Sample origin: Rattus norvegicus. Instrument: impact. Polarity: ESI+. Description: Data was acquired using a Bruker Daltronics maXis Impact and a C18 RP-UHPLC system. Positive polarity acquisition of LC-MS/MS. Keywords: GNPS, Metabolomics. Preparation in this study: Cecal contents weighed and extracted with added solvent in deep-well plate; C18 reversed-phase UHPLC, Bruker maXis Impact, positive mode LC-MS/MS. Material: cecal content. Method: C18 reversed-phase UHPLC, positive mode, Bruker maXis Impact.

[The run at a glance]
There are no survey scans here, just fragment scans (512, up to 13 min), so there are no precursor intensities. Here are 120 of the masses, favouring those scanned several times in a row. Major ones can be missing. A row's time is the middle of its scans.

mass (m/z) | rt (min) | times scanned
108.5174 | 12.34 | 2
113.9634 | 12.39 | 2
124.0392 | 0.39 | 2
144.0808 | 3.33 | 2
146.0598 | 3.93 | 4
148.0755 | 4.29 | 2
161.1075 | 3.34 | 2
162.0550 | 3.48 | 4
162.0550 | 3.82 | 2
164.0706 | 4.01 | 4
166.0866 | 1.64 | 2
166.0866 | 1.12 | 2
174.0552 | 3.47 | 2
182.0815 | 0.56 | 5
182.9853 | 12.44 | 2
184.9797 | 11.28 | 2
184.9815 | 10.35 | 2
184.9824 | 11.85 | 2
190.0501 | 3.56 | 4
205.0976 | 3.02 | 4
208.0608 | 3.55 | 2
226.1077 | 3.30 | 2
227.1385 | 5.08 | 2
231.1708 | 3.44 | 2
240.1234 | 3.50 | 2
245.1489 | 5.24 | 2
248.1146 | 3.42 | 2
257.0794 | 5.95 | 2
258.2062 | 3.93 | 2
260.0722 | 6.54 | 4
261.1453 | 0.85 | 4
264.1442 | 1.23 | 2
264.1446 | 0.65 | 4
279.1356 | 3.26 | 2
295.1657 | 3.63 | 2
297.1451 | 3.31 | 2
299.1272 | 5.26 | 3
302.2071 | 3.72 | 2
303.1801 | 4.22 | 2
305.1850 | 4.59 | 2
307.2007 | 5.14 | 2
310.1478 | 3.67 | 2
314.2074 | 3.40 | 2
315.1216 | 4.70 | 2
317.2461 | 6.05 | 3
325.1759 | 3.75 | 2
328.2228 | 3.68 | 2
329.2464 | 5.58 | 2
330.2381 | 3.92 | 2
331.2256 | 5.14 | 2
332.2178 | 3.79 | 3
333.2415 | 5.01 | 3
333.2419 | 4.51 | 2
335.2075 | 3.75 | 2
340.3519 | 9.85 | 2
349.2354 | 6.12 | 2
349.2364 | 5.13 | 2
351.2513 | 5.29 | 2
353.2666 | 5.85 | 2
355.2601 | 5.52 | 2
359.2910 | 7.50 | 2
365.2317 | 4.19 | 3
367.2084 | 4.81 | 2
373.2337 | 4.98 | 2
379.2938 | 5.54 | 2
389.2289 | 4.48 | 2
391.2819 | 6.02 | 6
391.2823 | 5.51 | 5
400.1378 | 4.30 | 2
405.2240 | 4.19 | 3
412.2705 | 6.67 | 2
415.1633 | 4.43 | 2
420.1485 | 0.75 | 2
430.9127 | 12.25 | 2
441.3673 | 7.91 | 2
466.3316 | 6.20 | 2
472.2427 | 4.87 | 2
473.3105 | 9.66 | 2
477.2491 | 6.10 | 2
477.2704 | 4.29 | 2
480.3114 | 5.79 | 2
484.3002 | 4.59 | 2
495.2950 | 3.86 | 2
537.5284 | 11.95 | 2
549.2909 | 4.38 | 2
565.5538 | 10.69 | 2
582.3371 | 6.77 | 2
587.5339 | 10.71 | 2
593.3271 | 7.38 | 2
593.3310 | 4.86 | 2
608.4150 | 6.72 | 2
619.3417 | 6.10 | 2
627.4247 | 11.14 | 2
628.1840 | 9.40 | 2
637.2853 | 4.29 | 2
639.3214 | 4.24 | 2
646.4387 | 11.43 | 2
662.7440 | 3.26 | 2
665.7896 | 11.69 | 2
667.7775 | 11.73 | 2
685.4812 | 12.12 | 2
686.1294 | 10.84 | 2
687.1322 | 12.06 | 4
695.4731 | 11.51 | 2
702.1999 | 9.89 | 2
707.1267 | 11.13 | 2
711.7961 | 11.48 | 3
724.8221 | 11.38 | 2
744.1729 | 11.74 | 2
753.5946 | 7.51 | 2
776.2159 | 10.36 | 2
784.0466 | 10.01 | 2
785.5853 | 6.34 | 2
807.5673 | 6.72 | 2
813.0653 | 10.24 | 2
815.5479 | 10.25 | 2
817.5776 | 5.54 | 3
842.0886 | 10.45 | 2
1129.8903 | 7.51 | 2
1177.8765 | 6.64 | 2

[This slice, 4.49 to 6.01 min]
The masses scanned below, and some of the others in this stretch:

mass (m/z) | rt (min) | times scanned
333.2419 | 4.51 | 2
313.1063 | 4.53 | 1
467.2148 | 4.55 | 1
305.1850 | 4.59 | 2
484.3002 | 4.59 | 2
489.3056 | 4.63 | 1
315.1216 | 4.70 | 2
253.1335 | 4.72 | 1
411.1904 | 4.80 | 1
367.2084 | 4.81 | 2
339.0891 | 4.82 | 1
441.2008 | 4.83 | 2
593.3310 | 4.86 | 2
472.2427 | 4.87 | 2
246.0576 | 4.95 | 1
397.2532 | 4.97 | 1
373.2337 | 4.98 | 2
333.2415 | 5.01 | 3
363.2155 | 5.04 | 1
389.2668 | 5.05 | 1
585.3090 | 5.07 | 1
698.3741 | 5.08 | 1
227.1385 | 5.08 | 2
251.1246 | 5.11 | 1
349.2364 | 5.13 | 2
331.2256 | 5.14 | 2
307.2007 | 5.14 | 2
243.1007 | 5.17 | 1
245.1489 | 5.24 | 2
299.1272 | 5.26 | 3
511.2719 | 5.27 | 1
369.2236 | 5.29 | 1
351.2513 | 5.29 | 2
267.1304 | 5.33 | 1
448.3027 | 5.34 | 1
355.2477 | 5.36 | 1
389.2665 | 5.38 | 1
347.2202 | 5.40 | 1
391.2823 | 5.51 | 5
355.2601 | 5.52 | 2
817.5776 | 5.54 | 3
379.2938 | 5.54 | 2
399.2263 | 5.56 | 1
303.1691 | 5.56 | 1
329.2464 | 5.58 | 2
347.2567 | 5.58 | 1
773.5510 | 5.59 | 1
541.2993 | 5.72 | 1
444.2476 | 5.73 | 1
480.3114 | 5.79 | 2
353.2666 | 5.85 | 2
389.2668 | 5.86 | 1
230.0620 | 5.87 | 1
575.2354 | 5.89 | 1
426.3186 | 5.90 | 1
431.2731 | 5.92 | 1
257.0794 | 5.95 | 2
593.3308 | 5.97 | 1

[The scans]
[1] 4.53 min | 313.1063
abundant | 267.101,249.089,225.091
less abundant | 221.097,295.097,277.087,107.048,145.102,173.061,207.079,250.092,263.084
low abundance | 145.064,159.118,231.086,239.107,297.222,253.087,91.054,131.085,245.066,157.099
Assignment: Ion C18H17O5+, likely [M+H]+ of C18H16O5; structure open.
Peak formulas, by exact mass:
295.097: C18H15O4+ (H2O lost)
277.087: C18H13O3+ (2 H2O lost)
267.101: C17H15O3+ (CH2O2 lost)
253.087: C16H13O3+ (C2H4O2 lost)
249.089: C17H13O2+ (CH2O2 + H2O lost)
239.107: C16H15O2+ (C2H2O3 lost)
225.091: C15H13O2+ (C3H4O3 lost)
221.097: C16H13O+ (C2H4O4 lost)
207.079: C15H11O+ (C3H6O4 lost)
173.061: C11H9O2+ (C7H8O3 lost)
157.099: C12H13+ (C6H4O5 lost)
145.102: C11H13+ (C7H4O5 lost)
145.064: C10H9O+ (C8H8O4 lost)
131.085: C10H11+ (C8H6O5 lost)
107.048: C7H7O+
91.054: C7H7+

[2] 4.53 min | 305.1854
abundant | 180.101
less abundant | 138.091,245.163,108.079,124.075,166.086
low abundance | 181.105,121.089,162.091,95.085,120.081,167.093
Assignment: The ion is C17H25N2O3+.
Peak formulas, by exact mass:
245.163: C15H21N2O+ (C2H4O2 lost)
180.101: C10H14NO2+ (C7H11NO lost)
166.086: C9H12NO2+ (C8H13NO lost)
162.091: C10H12NO+ (C7H13NO2 lost)
138.091: C8H12NO+ (C9H13NO2 lost)
124.075: C7H10NO+ (C10H15NO2 lost)
120.081: C8H10N+ (C9H15NO3 lost)
108.079: C7H10N+ (C10H15NO3 lost)
95.085: C7H11+

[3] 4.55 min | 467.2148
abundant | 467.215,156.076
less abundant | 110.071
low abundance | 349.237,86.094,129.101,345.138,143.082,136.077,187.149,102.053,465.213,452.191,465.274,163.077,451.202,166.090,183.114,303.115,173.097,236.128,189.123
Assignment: Tentatively JBIR-94, COc1cc(CCC(=O)NCCCCNC(=O)CCc2ccc(O)c(OC)c2)ccc1O (C24H32N2O6, [M+Na]+). This ion alone may not settle the call.
Peak formulas, by exact mass:
467.215: precursor
345.138: C16H22N2NaO5+ (C8H10O lost)
236.128: C13H18NO3+
187.149: C14H19+
173.097: C12H13O+
156.076: C9H11NNa+
136.077: C8H10NO+
129.101: C6H13N2O+

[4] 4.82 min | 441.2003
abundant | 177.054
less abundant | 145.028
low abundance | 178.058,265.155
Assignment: Level 3: C24H28N2O6 | [M+H]+ | Diferuloyl putrescine or isomer | COc1cc(C=CC(=O)NCCCCNC(=O)C=Cc2ccc(O)c(OC)c2)ccc1O.
Peak formulas, by exact mass:
177.054: C10H9O3+
145.028: C9H5O2+

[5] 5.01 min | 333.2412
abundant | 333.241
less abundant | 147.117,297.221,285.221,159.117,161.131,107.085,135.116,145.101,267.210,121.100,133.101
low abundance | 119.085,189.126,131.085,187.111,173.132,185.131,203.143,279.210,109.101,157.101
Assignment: [M+H]+ of C21H32O3. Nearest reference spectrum Alfaxalone, CC(=O)C1CCC2C3CCC4CC(O)CCC4(C)C3C(=O)CC12C; the fit is partial, so an isomer is as likely.
Peak formulas, by exact mass:
333.241: precursor
297.221: C21H29O+ (2 H2O lost)
189.126: C13H17O+ (C8H16O2 lost)
187.111: C13H15O+ (C8H18O2 lost)
185.131: C14H17+ (C7H16O3 lost)
173.132: C13H17+ (C8H16O3 lost)
159.117: C12H15+ (C9H18O3 lost)
157.101: C12H13+ (C9H20O3 lost)
147.117: C11H15+ (C10H18O3 lost)
145.101: C11H13+ (C10H20O3 lost)
135.116: C10H15+ (C11H18O3 lost)
133.101: C10H13+
131.085: C10H11+
121.100: C9H13+
119.085: C9H11+
109.101: C8H13+
107.085: C8H11+

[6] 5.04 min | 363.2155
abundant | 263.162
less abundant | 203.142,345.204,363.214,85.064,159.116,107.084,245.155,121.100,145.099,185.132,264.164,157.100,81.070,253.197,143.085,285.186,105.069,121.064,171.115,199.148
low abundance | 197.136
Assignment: Ion C21H31O5+, likely [M+H]+ of C21H30O5; structure open.
Peak formulas, by exact mass:
363.214: precursor
345.204: C21H29O4+ (H2O lost)
285.186: C19H25O2+ (C2H6O3 lost)
263.162: C16H23O3+ (C5H8O2 lost)
253.197: C19H25+ (C2H6O5 lost)
245.155: C16H21O2+ (C5H10O3 lost)
203.142: C14H19O+ (C7H12O4 lost)
199.148: C15H19+ (C6H12O5 lost)
185.132: C14H17+ (C7H14O5 lost)
171.115: C13H15+ (C8H16O5 lost)
159.116: C12H15+
157.100: C12H13+
145.099: C11H13+
143.085: C11H11+
121.100: C9H13+
121.064: C8H9O+
107.084: C8H11+
105.069: C8H9+
85.064: C5H9O+
81.070: C6H9+

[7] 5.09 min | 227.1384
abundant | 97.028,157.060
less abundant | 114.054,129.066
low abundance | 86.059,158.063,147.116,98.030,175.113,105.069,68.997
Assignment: Ion C11H19N2O3+, likely [M+H]+ of C11H18N2O3; structure open. Likely class: Azolidines.
Peak formulas, by exact mass:
157.060: C6H9N2O3+ (C5H10 lost)
129.066: C5H9N2O2+ (C6H10O lost)
114.054: C5H8NO2+ (C6H11NO lost)
105.069: C8H9+ (C3H10N2O3 lost)
97.028: C5H5O2+ (C6H14N2O lost)
86.059: C4H8NO+ (C7H11NO2 lost)
68.997: C3HO2+ (C8H18N2O lost)

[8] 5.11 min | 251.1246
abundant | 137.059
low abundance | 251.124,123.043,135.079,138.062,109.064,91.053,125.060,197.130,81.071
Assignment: Candidate ion formulas, none certain: C14H19O4+, score 0.18; C9H19N2O6+, score 0.13.

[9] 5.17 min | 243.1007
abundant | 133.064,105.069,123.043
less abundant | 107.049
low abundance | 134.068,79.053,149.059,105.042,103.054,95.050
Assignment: Level 2: Equol | C15H14O3 | [M+H]+ | Oc1ccc(C2COc3cc(O)ccc3C2)cc1.
Peak formulas, by exact mass:
149.059: C9H9O2+ (piece *C1COc2cc(O)ccc2C1)
133.064: C9H9O+ (C6H6O2 lost)
123.043: C7H7O2+ (C8H8O lost)
107.049: C7H7O+ hydroxybenzyl
105.069: C8H9+ (C7H6O3 lost)
103.054: C8H7+ (C7H8O3 lost)
95.050: C6H7O+ (piece *c1ccc(O)cc1)
79.053: C6H7+ (C9H8O3 lost)

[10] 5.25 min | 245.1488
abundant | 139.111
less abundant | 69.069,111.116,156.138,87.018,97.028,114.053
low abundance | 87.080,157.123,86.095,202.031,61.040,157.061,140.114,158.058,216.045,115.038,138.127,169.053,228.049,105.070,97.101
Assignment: Ion C11H21N2O4+, likely [M+H]+ of C11H20N2O4; structure open.
Ranked candidates for C11H20N2O4 [M+H]+:
46% 2-(carbamoylcarbamoyl)-2-ethyl-3-methylhexanoic acid, CCCC(C)C(CC)(C(=O)O)C(=O)NC(N)=O
3% CCC(CC)C(CC)(C(=O)O)C(=O)NC(N)=O (in silico)
51% not listed
Peak formulas, by exact mass:
157.123: C9H17O2+ (C2H4N2O2 lost)
157.061: C6H9N2O3+ (C5H12O lost)
156.138: C9H18NO+ (C2H3NO3 lost)
139.111: C9H15O+ (C2H6N2O3 lost)
138.127: C9H16N+ (C2H5NO4 lost)
115.038: C5H7O3+ (C6H14N2O lost)
114.053: C5H8NO2+ (C6H13NO2 lost)
111.116: C8H15+ (C3H6N2O4 lost)
105.070: C8H9+
97.101: C7H13+ (C4H8N2O4 lost)
97.028: C5H5O2+ (C6H16N2O2 lost)
87.080: C5H11O+ (C6H10N2O3 lost)
87.018: C2H3N2O2+ (C9H18O2 lost)
86.095: C5H12N+ (C6H9NO4 lost)
69.069: C5H9+ (C6H12N2O4 lost)

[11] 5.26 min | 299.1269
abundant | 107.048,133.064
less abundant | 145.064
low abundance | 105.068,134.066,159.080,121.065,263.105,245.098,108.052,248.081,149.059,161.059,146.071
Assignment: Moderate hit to Enterolactone, O=C1OCC(Cc2cccc(O)c2)C1Cc1cccc(O)c1; C18H18O4 as [M+H]+. The formula is firmer than the structure.
Peak formulas, by exact mass:
263.105: C18H15O2+ (2 H2O lost)
245.098: C18H13O+ (3 H2O lost)
161.059: C10H9O2+ (C8H10O2 lost)
159.080: C11H11O+ (C7H8O3 lost)
149.059: C9H9O2+ (C9H10O2 lost)
145.064: C10H9O+ (C8H10O3 lost)
133.064: C9H9O+ (C9H10O3 lost)
121.065: C8H9O+ (C10H10O3 lost)
107.048: C7H7O+ (C11H12O3 lost)
105.068: C8H9+ (C10H10O4 lost)

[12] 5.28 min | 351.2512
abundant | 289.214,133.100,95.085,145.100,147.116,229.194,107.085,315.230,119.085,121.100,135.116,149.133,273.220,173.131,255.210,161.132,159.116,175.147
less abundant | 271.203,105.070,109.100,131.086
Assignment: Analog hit: 4-hydroxy-6-[2-(2-methyl-1,2,4a,5,6,7,8,8a-octahydronaphthalen-1-yl)ethyl]oxan-2-one | CC1C=CC2CCCCC2C1CCC1CC(O)CC(=O)O1 | [M+H]+ | delta +58.0419 | +C3H6O. So [M+H]+ of C21H34O4. The link is tentative.
Peak formulas, by exact mass:
315.230: C21H31O2+ (2 H2O lost)
273.220: C19H29O+ (C2H6O3 lost)
271.203: C19H27O+
175.147: C13H19+ (C8H16O4 lost)
173.131: C13H17+ (C8H18O4 lost)
161.132: C12H17+ (C9H18O4 lost)
159.116: C12H15+ (C9H20O4 lost)
149.133: C11H17+
147.116: C11H15+
145.100: C11H13+
135.116: C10H15+
133.100: C10H13+
131.086: C10H11+
121.100: C9H13+
119.085: C9H11+
109.100: C8H13+
107.085: C8H11+
105.070: C8H9+
95.085: C7H11+

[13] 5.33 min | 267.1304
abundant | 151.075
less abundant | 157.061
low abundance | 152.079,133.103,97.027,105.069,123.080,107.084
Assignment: Ion C11H20N2NaO4+, likely [M+Na]+ of C11H20N2O4; structure open. This ion alone may not settle the call.
Peak formulas, by exact mass:
151.075: C9H11O2+
123.080: C8H11O+ (C3H9N2NaO3 lost)
105.069: C8H9+

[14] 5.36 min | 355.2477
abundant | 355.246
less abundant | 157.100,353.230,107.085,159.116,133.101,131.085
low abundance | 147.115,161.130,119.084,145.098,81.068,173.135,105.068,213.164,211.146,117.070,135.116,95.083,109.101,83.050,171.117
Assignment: Ion C20H35O5+, likely [M+H]+ of C20H34O5; structure open.
Peak formulas, by exact mass:
355.246: precursor
171.117: C13H15+
161.130: C12H17+ (C8H18O5 lost)
159.116: C12H15+
157.100: C12H13+
147.115: C11H15+
135.116: C10H15+
133.101: C10H13+
131.085: C10H11+
119.084: C9H11+
117.070: C9H9+
109.101: C8H13+
107.085: C8H11+
105.068: C8H9+
95.083: C7H11+
83.050: C5H7O+
81.068: C6H9+

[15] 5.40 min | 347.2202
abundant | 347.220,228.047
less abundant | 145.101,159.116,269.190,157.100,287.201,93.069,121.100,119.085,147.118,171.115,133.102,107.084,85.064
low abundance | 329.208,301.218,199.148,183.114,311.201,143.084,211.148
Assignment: Ion C21H31O4+, likely [M+H]+ of C21H30O4; structure open.
Peak formulas, by exact mass:
347.220: precursor
329.208: C21H29O3+ (H2O lost)
311.201: C21H27O2+ (2 H2O lost)
301.218: C20H29O2+ (CH2O2 lost)
287.201: C19H27O2+ (C2H4O2 lost)
269.190: C19H25O+ (C2H6O3 lost)
211.148: C16H19+ (C5H12O4 lost)
199.148: C15H19+ (C6H12O4 lost)
171.115: C13H15+ (C8H16O4 lost)
159.116: C12H15+ (C9H16O4 lost)
157.100: C12H13+ (C9H18O4 lost)
147.118: C11H15+
145.101: C11H13+
143.084: C11H11+
133.102: C10H13+
121.100: C9H13+
119.085: C9H11+
107.084: C8H11+
93.069: C7H9+
85.064: C5H9O+

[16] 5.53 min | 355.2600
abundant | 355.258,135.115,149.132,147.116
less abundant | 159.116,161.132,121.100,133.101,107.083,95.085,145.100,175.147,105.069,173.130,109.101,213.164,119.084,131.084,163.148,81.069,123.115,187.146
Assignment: The ion is C24H35O2+. Possibly formed in the source.
Peak formulas, by exact mass:
355.258: precursor
213.164: C16H21+ (C8H14O2 lost)
187.146: C14H19+ (C10H16O2 lost)
175.147: C13H19+ (C11H16O2 lost)
173.130: C13H17+ (C11H18O2 lost)
163.148: C12H19+ (C12H16O2 lost)
161.132: C12H17+ (C12H18O2 lost)
159.116: C12H15+ (C12H20O2 lost)
149.132: C11H17+
147.116: C11H15+
145.100: C11H13+
135.115: C10H15+
133.101: C10H13+
131.084: C10H11+
123.115: C9H15+
121.100: C9H13+
119.084: C9H11+
109.101: C8H13+
105.069: C8H9+
95.085: C7H11+
81.069: C6H9+

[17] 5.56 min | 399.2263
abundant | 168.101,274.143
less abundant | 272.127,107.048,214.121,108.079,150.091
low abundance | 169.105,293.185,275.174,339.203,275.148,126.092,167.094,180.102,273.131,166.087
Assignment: Ion C23H31N2O4+, likely [M+H]+ of C23H30N2O4; structure open.
Peak formulas, by exact mass:
339.203: C21H27N2O2+ (C2H4O2 lost)
293.185: C16H25N2O3+ (C7H6O lost)
275.174: C16H23N2O2+ (C7H8O2 lost)
274.143: C16H20NO3+ (C7H11NO lost)
272.127: C16H18NO3+ (C7H13NO lost)
214.121: C14H16NO+ (C9H15NO3 lost)
180.102: C10H14NO2+
168.101: C9H14NO2+
166.087: C9H12NO2+
150.091: C9H12NO+
126.092: C7H12NO+
108.079: C7H10N+
107.048: C7H7O+

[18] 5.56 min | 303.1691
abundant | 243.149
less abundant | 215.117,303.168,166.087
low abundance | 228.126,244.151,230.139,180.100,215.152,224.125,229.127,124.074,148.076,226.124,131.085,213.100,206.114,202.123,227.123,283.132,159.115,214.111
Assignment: [M+H]+ of C17H22N2O3; a weak lead is CCC1=C(C)C(=O)NC1=Cc1[nH]c(C)c(CCC(=O)O)c1C or something close to it. Likely class: Tetrapyrroles and derivatives.
Ranked candidates for C17H22N2O3 [M+H]+:
20% CCC1=C(C)C(=O)NC1=Cc1[nH]c(C)c(CCC(=O)O)c1C
4% CCC1=C(CC)C(=Cc2[nH]cc(CCC(=O)O)c2C)NC1=O
3% CCC1=C(C)C(=O)NC1=Cc1cc(C)c(CCCC(=O)O)[nH]1
73% not listed
Peak formulas, by exact mass:
303.168: precursor
243.149: C15H19N2O+ (C2H4O2 lost)
226.124: C15H16NO+ (C2H7NO2 lost)
215.152: C14H19N2+ (C3H4O3 lost)
215.117: C13H15N2O+ (C4H8O2 lost)
213.100: C13H13N2O+ (C4H10O2 lost)
202.123: C13H16NO+ (C4H7NO2 lost)
180.100: C10H14NO2+ (C7H9NO lost)
166.087: C9H12NO2+ (C8H11NO lost)
159.115: C12H15+ (C5H8N2O3 lost)
148.076: C9H10NO+ (C8H13NO2 lost)
131.085: C10H11+ (C7H12N2O3 lost)
124.074: C7H10NO+ (C10H13NO2 lost)

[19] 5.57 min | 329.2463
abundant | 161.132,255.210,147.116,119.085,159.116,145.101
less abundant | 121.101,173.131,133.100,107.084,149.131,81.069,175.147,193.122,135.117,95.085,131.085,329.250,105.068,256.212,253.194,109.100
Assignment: The ion is C22H33O2+.
Peak formulas, by exact mass:
329.250: precursor
255.210: C19H27+ (C3H6O2 lost)
253.194: C19H25+ (C3H8O2 lost)
193.122: C12H17O2+ (C10H16 lost)
175.147: C13H19+ (C9H14O2 lost)
173.131: C13H17+ (C9H16O2 lost)
161.132: C12H17+ (C10H16O2 lost)
159.116: C12H15+ (C10H18O2 lost)
149.131: C11H17+ (C11H16O2 lost)
147.116: C11H15+ (C11H18O2 lost)
145.101: C11H13+ (C11H20O2 lost)
135.117: C10H15+ (C12H18O2 lost)
133.100: C10H13+ (C12H20O2 lost)
131.085: C10H11+ (C12H22O2 lost)
121.101: C9H13+
119.085: C9H11+
109.100: C8H13+
107.084: C8H11+
105.068: C8H9+
95.085: C7H11+
81.069: C6H9+

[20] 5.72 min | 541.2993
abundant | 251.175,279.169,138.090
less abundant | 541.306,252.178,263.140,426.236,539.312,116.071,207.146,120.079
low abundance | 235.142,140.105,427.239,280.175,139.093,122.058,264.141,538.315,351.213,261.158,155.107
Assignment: Ion C29H41N4O6+, likely [M+H]+ of C29H40N4O6; structure open.
Peak formulas, by exact mass:
541.306: precursor
426.236: C24H32N3O4+ (C5H9NO2 lost)
279.169: C15H23N2O3+
261.158: C15H21N2O2+
251.175: C14H23N2O2+
155.107: C9H15O2+
140.105: C8H14NO+
138.090: C8H12NO+
120.079: C8H10N+
116.071: C5H10NO2+

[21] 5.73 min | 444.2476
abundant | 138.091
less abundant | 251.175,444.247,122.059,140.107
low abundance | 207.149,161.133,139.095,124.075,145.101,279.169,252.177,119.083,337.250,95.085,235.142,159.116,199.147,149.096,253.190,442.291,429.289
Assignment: Candidate ion formulas, none certain: C24H34N3O5+, score 0.11.

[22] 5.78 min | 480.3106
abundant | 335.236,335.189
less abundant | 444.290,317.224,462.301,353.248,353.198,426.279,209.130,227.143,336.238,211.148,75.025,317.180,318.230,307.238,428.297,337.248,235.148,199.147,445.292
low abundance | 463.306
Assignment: [M+H]+ of C27H45NO4S, probably CSCCNC(=O)CCC(C)C1CCC2C3C(=O)CC4CC(O)CCC4(C)C3CC(O)C12C.
Ranked candidates for C27H45NO4S [M+H]+:
73% CSCCNC(=O)CCC(C)C1CCC2C3C(=O)CC4CC(O)CCC4(C)C3CC(O)C12C
27% not listed
Peak formulas, by exact mass:
462.301: C27H44NO3S+ (H2O lost)
444.290: C27H42NO2S+ (2 H2O lost)
426.279: C27H40NOS+ (3 H2O lost)
337.248: C24H33O+
317.224: C24H29+
235.148: C18H19+
211.148: C16H19+
209.130: C16H17+
199.147: C15H19+
75.025: C3H7S+

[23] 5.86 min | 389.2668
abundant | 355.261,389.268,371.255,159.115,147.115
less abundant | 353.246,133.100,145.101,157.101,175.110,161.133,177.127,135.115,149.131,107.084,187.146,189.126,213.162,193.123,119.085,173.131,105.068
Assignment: The ion is C24H37O4+.
Peak formulas, by exact mass:
389.268: precursor
371.255: C24H35O3+ (H2O lost)
353.246: C24H33O2+ (2 H2O lost)
213.162: C16H21+ (C8H16O4 lost)
193.123: C12H17O2+ (C12H20O2 lost)
189.126: C13H17O+
187.146: C14H19+
177.127: C12H17O+
175.110: C12H15O+
173.131: C13H17+
161.133: C12H17+
159.115: C12H15+
157.101: C12H13+
149.131: C11H17+
147.115: C11H15+
145.101: C11H13+
135.115: C10H15+
133.100: C10H13+
119.085: C9H11+
107.084: C8H11+
105.068: C8H9+

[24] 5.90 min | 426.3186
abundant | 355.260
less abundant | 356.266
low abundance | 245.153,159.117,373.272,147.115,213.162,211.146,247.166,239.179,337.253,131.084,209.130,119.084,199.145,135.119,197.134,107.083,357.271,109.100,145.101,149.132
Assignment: [M+NH4]+ of C24H40O5. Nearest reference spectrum cholic acid, C12CC(O)C3(C)C(C(C)CCC(=O)O)CCC3C1C(O)CC1CC(O)CCC12C; the fit is partial, so an isomer is as likely.
Peak formulas, by exact mass:
373.272: C24H37O3+ (2 H2O + NH3 lost)
355.260: C24H35O2+
337.253: C24H33O+
213.162: C16H21+
211.146: C16H19+
209.130: C16H17+
199.145: C15H19+
159.117: C12H15+
147.115: C11H15+
145.101: C11H13+
131.084: C10H11+
119.084: C9H11+
109.100: C8H13+

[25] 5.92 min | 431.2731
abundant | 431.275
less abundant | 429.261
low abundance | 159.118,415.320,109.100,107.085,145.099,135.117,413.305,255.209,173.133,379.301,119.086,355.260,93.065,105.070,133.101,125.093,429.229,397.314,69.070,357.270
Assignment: Elutes with scan 24, and the two masses fit one molecule, C24H40O5, as [M+NH4]+ there and [M+Na]+ here. That would make the ion C24H40NaO5+.
Peak formulas, by exact mass:
431.275: precursor
173.133: C13H17+
159.118: C12H15+
135.117: C10H15+
133.101: C10H13+
125.093: C6H14NaO+
119.086: C9H11+
105.070: C8H9+
69.070: C5H9+

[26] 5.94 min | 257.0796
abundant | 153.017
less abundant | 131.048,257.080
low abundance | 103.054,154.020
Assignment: [M+H]+, C15H12O4, c1(O)cc(O)cc2c1C(=O)CC(c1ccccc1)O2, Pinocembrin [level 2] Isomers are not excluded.
Peak formulas, by exact mass:
257.080: precursor
153.017: C7H5O4+ (C8H8 lost)
131.048: C9H7O+ (C6H6O3 lost)
103.054: C8H7+ (C7H6O4 lost)

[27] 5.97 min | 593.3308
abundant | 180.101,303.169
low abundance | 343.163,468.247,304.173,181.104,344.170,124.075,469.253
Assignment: Tentatively Urobilinogen, CCC1=C(C)C(Cc2[nH]c(Cc3[nH]c(CC4NC(=O)C(C)=C4CC)c(C)c3CCC(=O)O)c(CCC(=O)O)c2C)NC1=O (C33H44N4O6, [M+H]+).
Ranked candidates for C33H44N4O6 [M+H]+:
65% Urobilinogen, CCC1=C(C)C(Cc2[nH]c(Cc3[nH]c(CC4NC(=O)C(C)=C4CC)c(C)c3CCC(=O)O)c(CCC(=O)O)c2C)NC1=O
6% CCC1=C(C)C(Cc2[nH]c(Cc3[nH]c(CC4NC(=O)C(CC)=C4C)c(C)c3CCC(=O)O)c(CCC(=O)O)c2C)NC1=O
29% not listed
Peak formulas, by exact mass:
303.169: C17H23N2O3+
180.101: C10H14NO2+
124.075: C7H10NO+

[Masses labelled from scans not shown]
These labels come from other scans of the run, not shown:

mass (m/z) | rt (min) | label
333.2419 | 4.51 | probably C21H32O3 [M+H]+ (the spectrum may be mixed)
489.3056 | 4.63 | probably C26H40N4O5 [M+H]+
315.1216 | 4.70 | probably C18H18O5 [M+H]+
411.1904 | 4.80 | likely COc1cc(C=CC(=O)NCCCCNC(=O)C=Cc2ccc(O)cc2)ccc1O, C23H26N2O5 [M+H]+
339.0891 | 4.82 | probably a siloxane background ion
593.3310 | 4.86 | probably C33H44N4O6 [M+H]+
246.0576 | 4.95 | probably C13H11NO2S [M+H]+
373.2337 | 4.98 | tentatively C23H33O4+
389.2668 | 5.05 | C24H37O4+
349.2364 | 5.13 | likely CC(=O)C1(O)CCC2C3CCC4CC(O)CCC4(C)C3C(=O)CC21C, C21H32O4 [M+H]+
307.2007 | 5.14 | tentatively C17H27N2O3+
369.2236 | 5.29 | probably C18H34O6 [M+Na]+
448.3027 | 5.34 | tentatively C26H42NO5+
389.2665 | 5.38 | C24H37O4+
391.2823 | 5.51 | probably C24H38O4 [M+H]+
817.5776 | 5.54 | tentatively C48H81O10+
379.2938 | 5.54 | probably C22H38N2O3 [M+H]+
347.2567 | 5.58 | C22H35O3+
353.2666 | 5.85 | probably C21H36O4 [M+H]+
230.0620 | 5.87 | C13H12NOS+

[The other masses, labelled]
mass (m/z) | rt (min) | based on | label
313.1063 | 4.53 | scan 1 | probably C18H16O5 [M+H]+
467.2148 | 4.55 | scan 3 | tentatively JBIR-94, C24H32N2O6 [M+Na]+
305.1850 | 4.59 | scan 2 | C17H25N2O3+
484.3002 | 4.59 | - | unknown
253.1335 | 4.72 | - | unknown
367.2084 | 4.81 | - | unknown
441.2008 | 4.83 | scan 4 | tentatively Diferuloyl putrescine or an isomer, C24H28N2O6 [M+H]+
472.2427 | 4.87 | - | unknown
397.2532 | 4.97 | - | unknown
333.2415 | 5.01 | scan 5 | tentatively Alfaxalone or an isomer, C21H32O3 [M+H]+
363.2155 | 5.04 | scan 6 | probably C21H30O5 [M+H]+
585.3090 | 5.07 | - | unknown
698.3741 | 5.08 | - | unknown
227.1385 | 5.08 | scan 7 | probably C11H18N2O3 [M+H]+
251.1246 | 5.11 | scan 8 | unknown
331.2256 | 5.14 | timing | probably [M+H-H2O]+ of the molecule that gives 349.2364 (C21H32O4)
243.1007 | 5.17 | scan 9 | putatively Equol, C15H14O3 [M+H]+
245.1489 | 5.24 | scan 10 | probably C11H20N2O4 [M+H]+
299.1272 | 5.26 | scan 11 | tentatively Enterolactone or an isomer, C18H18O4 [M+H]+
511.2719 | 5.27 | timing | probably [2M+Na]+ of the molecule that gives 245.1489 (C11H20N2O4)
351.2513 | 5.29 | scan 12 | probably C21H34O4 [M+H]+
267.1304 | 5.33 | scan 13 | probably C11H20N2O4 [M+Na]+
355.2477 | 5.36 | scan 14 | probably C20H34O5 [M+H]+
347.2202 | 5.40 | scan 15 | probably C21H30O4 [M+H]+
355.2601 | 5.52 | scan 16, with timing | probably [M+H-2H2O]+ of the molecule that gives 391.2823 (C24H38O4)
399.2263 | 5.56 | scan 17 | probably C23H30N2O4 [M+H]+
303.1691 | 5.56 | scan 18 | tentatively CCC1=C(C)C(=O)NC1=Cc1[nH]c(C)c(CCC(=O)O)c1C or an isomer, C17H22N2O3 [M+H]+
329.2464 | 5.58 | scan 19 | C22H33O2+
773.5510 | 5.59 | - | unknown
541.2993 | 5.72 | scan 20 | probably C29H40N4O6 [M+H]+
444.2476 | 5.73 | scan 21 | unknown
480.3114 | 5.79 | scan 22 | likely CSCCNC(=O)CCC(C)C1CCC2C3C(=O)CC4CC(O)CCC4(C)C3CC(O)C12C, C27H45NO4S [M+H]+
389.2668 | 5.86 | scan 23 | C24H37O4+
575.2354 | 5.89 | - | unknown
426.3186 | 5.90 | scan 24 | tentatively cholic acid or an isomer, C24H40O5 [M+NH4]+
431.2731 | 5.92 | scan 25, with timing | probably [M+Na]+ of the molecule that gives 426.3186 (tentatively cholic acid or an isomer)
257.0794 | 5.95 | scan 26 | putatively Pinocembrin, C15H12O4 [M+H]+
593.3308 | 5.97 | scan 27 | tentatively Urobilinogen, C33H44N4O6 [M+H]+

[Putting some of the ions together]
- At 5.13 min, 2 masses probably come from one molecule, likely CC(=O)C1(O)CCC2C3CCC4CC(O)CCC4(C)C3C(=O)CC21C (C21H32O4): 349.2364 [M+H]+ and 331.2256 [M+H-H2O]+.
- At 5.24 min, 2 masses probably come from one molecule, C11H20N2O4: 245.1489 [M+H]+ and 511.2719 [2M+Na]+.
- At 5.51 min, 2 masses probably come from one molecule, C24H38O4: 391.2823 [M+H]+ and 355.2601 [M+H-2H2O]+.
- At 5.90 min, 2 masses probably come from one molecule, tentatively cholic acid or an isomer (C24H40O5): 426.3186 [M+NH4]+ and 431.2731 [M+Na]+.